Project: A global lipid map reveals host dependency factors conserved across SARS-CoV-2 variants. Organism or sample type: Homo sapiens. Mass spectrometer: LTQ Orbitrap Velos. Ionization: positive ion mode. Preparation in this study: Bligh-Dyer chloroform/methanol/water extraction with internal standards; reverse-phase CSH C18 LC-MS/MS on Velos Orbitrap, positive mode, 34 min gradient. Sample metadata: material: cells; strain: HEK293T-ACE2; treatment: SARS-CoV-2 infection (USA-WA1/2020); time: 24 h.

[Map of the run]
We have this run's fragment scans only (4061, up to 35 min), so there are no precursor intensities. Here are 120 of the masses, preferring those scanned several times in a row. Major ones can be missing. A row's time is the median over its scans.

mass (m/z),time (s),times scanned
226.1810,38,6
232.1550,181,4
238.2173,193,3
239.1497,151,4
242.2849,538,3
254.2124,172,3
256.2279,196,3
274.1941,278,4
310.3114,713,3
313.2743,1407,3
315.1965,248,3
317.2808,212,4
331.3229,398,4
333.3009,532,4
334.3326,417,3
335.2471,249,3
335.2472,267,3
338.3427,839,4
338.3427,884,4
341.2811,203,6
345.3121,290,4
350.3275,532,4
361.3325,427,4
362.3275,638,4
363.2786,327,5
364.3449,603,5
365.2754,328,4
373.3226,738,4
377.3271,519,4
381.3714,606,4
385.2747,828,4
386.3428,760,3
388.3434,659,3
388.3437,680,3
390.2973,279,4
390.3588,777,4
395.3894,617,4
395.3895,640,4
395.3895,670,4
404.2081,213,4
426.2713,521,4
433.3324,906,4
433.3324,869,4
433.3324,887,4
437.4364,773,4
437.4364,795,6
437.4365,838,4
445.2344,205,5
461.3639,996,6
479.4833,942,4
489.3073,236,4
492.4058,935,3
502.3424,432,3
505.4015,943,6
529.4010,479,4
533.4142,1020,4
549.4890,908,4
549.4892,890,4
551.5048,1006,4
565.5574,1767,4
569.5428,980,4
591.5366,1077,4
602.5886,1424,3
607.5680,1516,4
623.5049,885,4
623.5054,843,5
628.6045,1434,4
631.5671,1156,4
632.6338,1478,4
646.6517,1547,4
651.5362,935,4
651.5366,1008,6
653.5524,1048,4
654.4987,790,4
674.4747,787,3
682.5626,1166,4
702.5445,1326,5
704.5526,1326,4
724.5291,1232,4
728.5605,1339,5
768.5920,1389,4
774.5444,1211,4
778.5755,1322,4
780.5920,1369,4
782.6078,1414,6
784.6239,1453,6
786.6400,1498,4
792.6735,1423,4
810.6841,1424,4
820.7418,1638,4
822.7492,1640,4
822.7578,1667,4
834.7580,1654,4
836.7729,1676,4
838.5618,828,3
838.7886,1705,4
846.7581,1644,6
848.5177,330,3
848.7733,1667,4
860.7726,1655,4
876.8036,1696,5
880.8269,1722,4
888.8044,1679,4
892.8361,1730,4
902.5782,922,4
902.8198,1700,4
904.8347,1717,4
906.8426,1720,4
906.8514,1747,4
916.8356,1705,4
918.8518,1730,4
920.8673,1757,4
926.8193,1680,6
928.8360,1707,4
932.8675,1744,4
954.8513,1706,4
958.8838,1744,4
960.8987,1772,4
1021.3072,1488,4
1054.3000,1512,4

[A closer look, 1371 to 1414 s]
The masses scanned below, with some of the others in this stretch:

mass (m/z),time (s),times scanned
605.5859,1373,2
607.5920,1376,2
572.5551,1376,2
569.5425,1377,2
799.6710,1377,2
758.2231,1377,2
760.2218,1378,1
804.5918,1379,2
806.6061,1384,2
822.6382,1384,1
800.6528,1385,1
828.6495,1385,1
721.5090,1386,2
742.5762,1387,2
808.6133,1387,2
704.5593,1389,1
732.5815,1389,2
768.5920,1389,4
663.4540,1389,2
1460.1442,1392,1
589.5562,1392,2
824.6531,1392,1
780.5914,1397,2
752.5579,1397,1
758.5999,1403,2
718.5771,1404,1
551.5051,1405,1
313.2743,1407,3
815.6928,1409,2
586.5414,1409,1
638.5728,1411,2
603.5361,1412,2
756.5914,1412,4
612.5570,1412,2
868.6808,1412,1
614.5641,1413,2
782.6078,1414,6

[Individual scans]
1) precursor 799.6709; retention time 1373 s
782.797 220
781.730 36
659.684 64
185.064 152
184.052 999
Tentatively the lipid PE-Cer 44:2;O2 (C46H91N2O6P, [M+H]+). This scan alone may not settle the call.
Peak assignments:
  m/z 659.684 C44H87N2O+

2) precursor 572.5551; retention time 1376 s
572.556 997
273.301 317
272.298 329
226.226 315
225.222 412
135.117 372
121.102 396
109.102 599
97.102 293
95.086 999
Low-mass fragments fit 135.117 C10H15+, 121.102 C9H13+, 109.102 C8H13+, 97.102 C7H13+, 95.086 C7H11+.

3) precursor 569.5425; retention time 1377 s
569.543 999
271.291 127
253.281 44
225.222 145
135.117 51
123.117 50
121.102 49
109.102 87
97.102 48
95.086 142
Low-mass fragments fit 135.117 C10H15+, 123.117 C9H15+, 121.102 C9H13+, 109.102 C8H13+, 97.102 C7H13+, 95.086 C7H11+.

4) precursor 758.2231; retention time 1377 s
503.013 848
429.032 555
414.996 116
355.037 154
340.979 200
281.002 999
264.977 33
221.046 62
Reads as siloxane background ion. This scan alone may not settle the call.

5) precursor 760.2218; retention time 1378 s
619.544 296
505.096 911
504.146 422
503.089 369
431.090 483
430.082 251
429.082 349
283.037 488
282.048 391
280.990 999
Reads as siloxane background ion. This scan alone may not settle the call.

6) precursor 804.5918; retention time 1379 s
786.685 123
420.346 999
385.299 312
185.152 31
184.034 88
Composition C47H83NO7P+; not identified further. This scan alone may not settle the call.

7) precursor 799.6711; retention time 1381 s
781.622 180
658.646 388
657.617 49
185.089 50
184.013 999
Composition C46H92N2O6P+; not identified further.

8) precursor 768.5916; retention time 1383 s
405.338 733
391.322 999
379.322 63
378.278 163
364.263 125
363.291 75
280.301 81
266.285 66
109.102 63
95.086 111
Ion formula probably C44H83NO7P+. Class: Glycerophospholipids.
Peak assignments:
  m/z 405.338 C26H45O3+
  m/z 391.322 C25H43O3+
  m/z 379.322 C24H43O3+
  m/z 378.278 C19H41NO4P+
  m/z 364.263 C18H39NO4P+
  m/z 363.291 C23H39O3+
  m/z 280.301 C19H38N+
  m/z 266.285 C18H36N+
  m/z 109.102 C8H13+
  m/z 95.086 C7H11+

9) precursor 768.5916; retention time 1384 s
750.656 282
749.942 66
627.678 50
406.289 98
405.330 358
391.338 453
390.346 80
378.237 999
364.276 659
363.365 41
Tentatively the lipid PC 36:2 (C44H84NO8P, [M+H-H2O]+).
Peak assignments:
  m/z 391.338 C29H43+

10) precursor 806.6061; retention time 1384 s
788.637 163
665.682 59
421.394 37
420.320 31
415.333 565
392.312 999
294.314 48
Composition C47H85NO7P+; not identified further. This scan alone may not settle the call.

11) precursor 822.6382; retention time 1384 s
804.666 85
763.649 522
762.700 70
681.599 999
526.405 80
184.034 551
Ion formula probably C46H90NNaO7P+. This ion alone may not settle the call.

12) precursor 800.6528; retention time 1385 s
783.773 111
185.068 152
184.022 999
Ion formula probably C46H91NO7P+. This scan alone may not settle the call. Much of the strong signal is not assigned to this ion.

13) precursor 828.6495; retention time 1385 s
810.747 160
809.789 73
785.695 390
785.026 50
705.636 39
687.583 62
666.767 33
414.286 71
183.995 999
Tentatively the lipid PE 42:2 (C47H90NO8P, [M+H]+). This scan alone may not settle the call.

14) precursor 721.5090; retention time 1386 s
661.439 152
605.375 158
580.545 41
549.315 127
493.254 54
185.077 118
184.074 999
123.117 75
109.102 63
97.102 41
Low-mass fragments fit 123.117 C9H15+, 109.102 C8H13+.

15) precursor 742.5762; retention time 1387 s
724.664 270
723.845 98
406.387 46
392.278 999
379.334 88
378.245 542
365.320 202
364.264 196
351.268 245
Ion formula probably C42H81NO7P+.

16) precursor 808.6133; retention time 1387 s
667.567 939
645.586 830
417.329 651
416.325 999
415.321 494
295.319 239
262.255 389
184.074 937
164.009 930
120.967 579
No annotation.

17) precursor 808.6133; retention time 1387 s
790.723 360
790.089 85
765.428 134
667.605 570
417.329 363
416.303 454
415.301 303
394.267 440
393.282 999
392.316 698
Ion formula probably C47H85NO7P+. What was isolated is the M+2 isotope of that ion.

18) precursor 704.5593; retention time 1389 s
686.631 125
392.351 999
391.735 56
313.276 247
Ion formula probably C39H79NO7P+. This scan alone may not settle the call.

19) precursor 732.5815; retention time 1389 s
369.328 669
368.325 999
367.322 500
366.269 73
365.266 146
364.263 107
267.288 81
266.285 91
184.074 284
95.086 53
Ion formula probably C41H81NO7P+. What was isolated is the M+2 isotope of that ion.

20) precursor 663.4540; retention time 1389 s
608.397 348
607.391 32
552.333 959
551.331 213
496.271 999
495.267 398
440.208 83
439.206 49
Likely Tris(2,4-di-tert-butylphenyl)phosphate, CC(C)(C)c1ccc(OP(=O)(Oc2ccc(C(C)(C)C)cc2C(C)(C)C)Oc2ccc(C(C)(C)C)cc2C(C)(C)C)c(C(C)(C)C)c1 (C42H63O4P, [M+H]+).

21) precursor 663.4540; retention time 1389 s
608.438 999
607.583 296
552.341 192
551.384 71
Likely Tris(2,4-di-tert-butylphenyl)phosphate, CC(C)(C)c1ccc(OP(=O)(Oc2ccc(C(C)(C)C)cc2C(C)(C)C)Oc2ccc(C(C)(C)C)cc2C(C)(C)C)c(C(C)(C)C)c1 (C42H63O4P, [M+H]+). Class: Organic phosphoric acids and derivatives. This scan alone may not settle the call.
Peak assignments:
  m/z 608.438 C39H61O3P+•
Structure candidates for C42H63O4P [M+H]+, most likely first:
  Tris(2,4-di-tert-butylphenyl)phosphate, CC(C)(C)c1ccc(OP(=O)(Oc2ccc(C(C)(C)C)cc2C(C)(C)C)Oc2ccc(C(C)(C)C)cc2C(C)(C)C)c(C(C)(C)C)c1, p=0.77
  none of these, p=0.23

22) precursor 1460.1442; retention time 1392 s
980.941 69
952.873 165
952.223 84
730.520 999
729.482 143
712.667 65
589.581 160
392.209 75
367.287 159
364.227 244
Ion formula probably C82H161N2O14P2+. This ion alone may not settle the call. Much of the strong signal is not assigned to this ion.

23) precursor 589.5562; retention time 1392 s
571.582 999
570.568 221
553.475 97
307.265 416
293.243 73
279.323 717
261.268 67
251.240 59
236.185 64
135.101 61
Composition C39H73O3+; not identified further. This scan alone may not settle the call. Much of the strong signal is not assigned to this ion.

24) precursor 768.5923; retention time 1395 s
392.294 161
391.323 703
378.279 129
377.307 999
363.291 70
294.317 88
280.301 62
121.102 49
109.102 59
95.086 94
Composition C44H83NO7P+; not identified further. Class: Glycerophospholipids.
Peak assignments:
  m/z 392.294 C20H43NO4P+
  m/z 391.323 C25H43O3+
  m/z 378.279 C19H41NO4P+
  m/z 377.307 C24H41O3+
  m/z 363.291 C23H39O3+
  m/z 294.317 C20H40N+
  m/z 280.301 C19H38N+
  m/z 121.102 C9H13+
  m/z 109.102 C8H13+
  m/z 95.086 C7H11+

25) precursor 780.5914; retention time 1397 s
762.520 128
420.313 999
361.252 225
Tentatively the lipid PE 40:3 (C45H84NO8P, [M+H-H2O]+). This scan alone may not settle the call.
Peak assignments:
  m/z 420.313 C25H42NO4+
  m/z 361.252 C19H38O4P+

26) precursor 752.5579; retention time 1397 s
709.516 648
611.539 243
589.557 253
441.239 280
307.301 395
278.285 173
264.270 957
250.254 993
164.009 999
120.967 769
Ion formula probably C41H80NNaO7P+. This scan alone may not settle the call.
Peak assignments:
  m/z 709.516 C39H75NaO7P+ (loss of C2H5N)
  m/z 611.539 C39H72NaO3+
  m/z 441.239 C21H39NaO6P+
  m/z 307.301 C21H39O+
  m/z 278.285 C19H36N+
  m/z 264.270 C18H34N+
  m/z 250.254 C17H32N+
  m/z 164.009 C2H8NNaO4P+

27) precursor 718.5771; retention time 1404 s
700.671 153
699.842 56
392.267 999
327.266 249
Ion formula probably C40H81NO7P+. This scan alone may not settle the call.

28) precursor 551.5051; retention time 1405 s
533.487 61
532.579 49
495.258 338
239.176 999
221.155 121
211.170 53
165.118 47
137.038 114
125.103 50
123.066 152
Ion formula probably C35H67O4+. This scan alone may not settle the call. Much of the strong signal is not assigned to this ion.

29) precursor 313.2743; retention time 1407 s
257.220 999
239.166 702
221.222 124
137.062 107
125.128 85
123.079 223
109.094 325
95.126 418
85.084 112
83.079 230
Ion formula probably C19H37O3+. This scan alone may not settle the call. Much of the strong signal is not assigned to this ion.

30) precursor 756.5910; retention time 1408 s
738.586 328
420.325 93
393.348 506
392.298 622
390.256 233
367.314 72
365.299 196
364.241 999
Ion formula probably C43H83NO7P+. Class: Glycerophospholipids. This scan alone may not settle the call.
Peak assignments:
  m/z 420.325 C22H47NO4P+
  m/z 392.298 C27H38NO+

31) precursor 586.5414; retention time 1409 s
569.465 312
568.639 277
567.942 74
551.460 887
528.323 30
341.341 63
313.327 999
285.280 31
Ion formula probably C35H72NO5+. Much of the strong signal is not assigned to this ion.

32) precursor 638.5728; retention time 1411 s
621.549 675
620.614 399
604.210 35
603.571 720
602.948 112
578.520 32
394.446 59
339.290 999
C39H76NO5+; most likely C39H72O5 as [M+NH4]+. No structure assigned. Class: Glycerolipids.
Peak assignments:
  m/z 621.549 C39H73O5+ (loss of NH3)
  m/z 339.290 C21H39O3+

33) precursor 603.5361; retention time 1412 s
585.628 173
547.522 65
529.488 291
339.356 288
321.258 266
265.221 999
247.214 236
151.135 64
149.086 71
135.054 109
Composition C39H71O4+; not identified further. This scan alone may not settle the call. Much of the strong signal is not assigned to this ion.

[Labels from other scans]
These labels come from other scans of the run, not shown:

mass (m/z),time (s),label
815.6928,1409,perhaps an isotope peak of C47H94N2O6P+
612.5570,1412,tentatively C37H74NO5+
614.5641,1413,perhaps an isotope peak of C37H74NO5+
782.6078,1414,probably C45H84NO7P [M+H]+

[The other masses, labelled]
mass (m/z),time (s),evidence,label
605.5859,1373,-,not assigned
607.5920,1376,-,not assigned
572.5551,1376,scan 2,not assigned
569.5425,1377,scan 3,not assigned
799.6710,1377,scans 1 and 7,"tentatively PE-Cer 44:2;O2, C46H91N2O6P [M+H]+"
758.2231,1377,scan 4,probably a siloxane background ion
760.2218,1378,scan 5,probably a siloxane background ion
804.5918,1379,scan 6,probably C47H83NO7P+
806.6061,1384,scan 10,probably C47H85NO7P+
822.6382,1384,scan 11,tentatively C46H90NNaO7P+
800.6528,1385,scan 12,tentatively C46H91NO7P+ (the spectrum may be mixed)
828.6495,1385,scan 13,"tentatively PE 42:2, C47H90NO8P [M+H]+"
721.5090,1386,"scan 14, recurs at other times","not assigned (perhaps background, or a peak's tail)"
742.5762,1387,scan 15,tentatively C42H81NO7P+
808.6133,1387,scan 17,perhaps an isotope peak of C47H85NO7P+
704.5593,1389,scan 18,tentatively C39H79NO7P+
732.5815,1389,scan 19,perhaps an isotope peak of C41H81NO7P+
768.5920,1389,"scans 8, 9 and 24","tentatively PC 36:2, C44H84NO8P [M+H-H2O]+"
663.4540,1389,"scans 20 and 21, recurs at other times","likely Tris(2,4-di-tert-butylphenyl)phosphate, C42H63O4P [M+H]+, usually a lab contaminant (perhaps background, or a peak's tail)"
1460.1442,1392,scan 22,tentatively C82H161N2O14P2+ (the spectrum may be mixed)
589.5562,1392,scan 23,probably C39H73O3+ (the spectrum may be mixed)
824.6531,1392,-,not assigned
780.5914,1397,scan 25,"tentatively PE 40:3, C45H84NO8P [M+H-H2O]+"
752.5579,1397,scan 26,tentatively C41H80NNaO7P+
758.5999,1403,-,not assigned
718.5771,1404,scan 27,tentatively C40H81NO7P+
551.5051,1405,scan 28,tentatively C35H67O4+ (the spectrum may be mixed)
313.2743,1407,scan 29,tentatively C19H37O3+ (the spectrum may be mixed)
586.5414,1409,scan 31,tentatively C35H72NO5+ (the spectrum may be mixed)
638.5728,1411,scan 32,probably C39H72O5 [M+NH4]+
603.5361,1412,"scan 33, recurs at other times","probably C39H71O4+ (the spectrum may be mixed) (perhaps background, or a peak's tail)"
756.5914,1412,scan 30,tentatively C43H83NO7P+
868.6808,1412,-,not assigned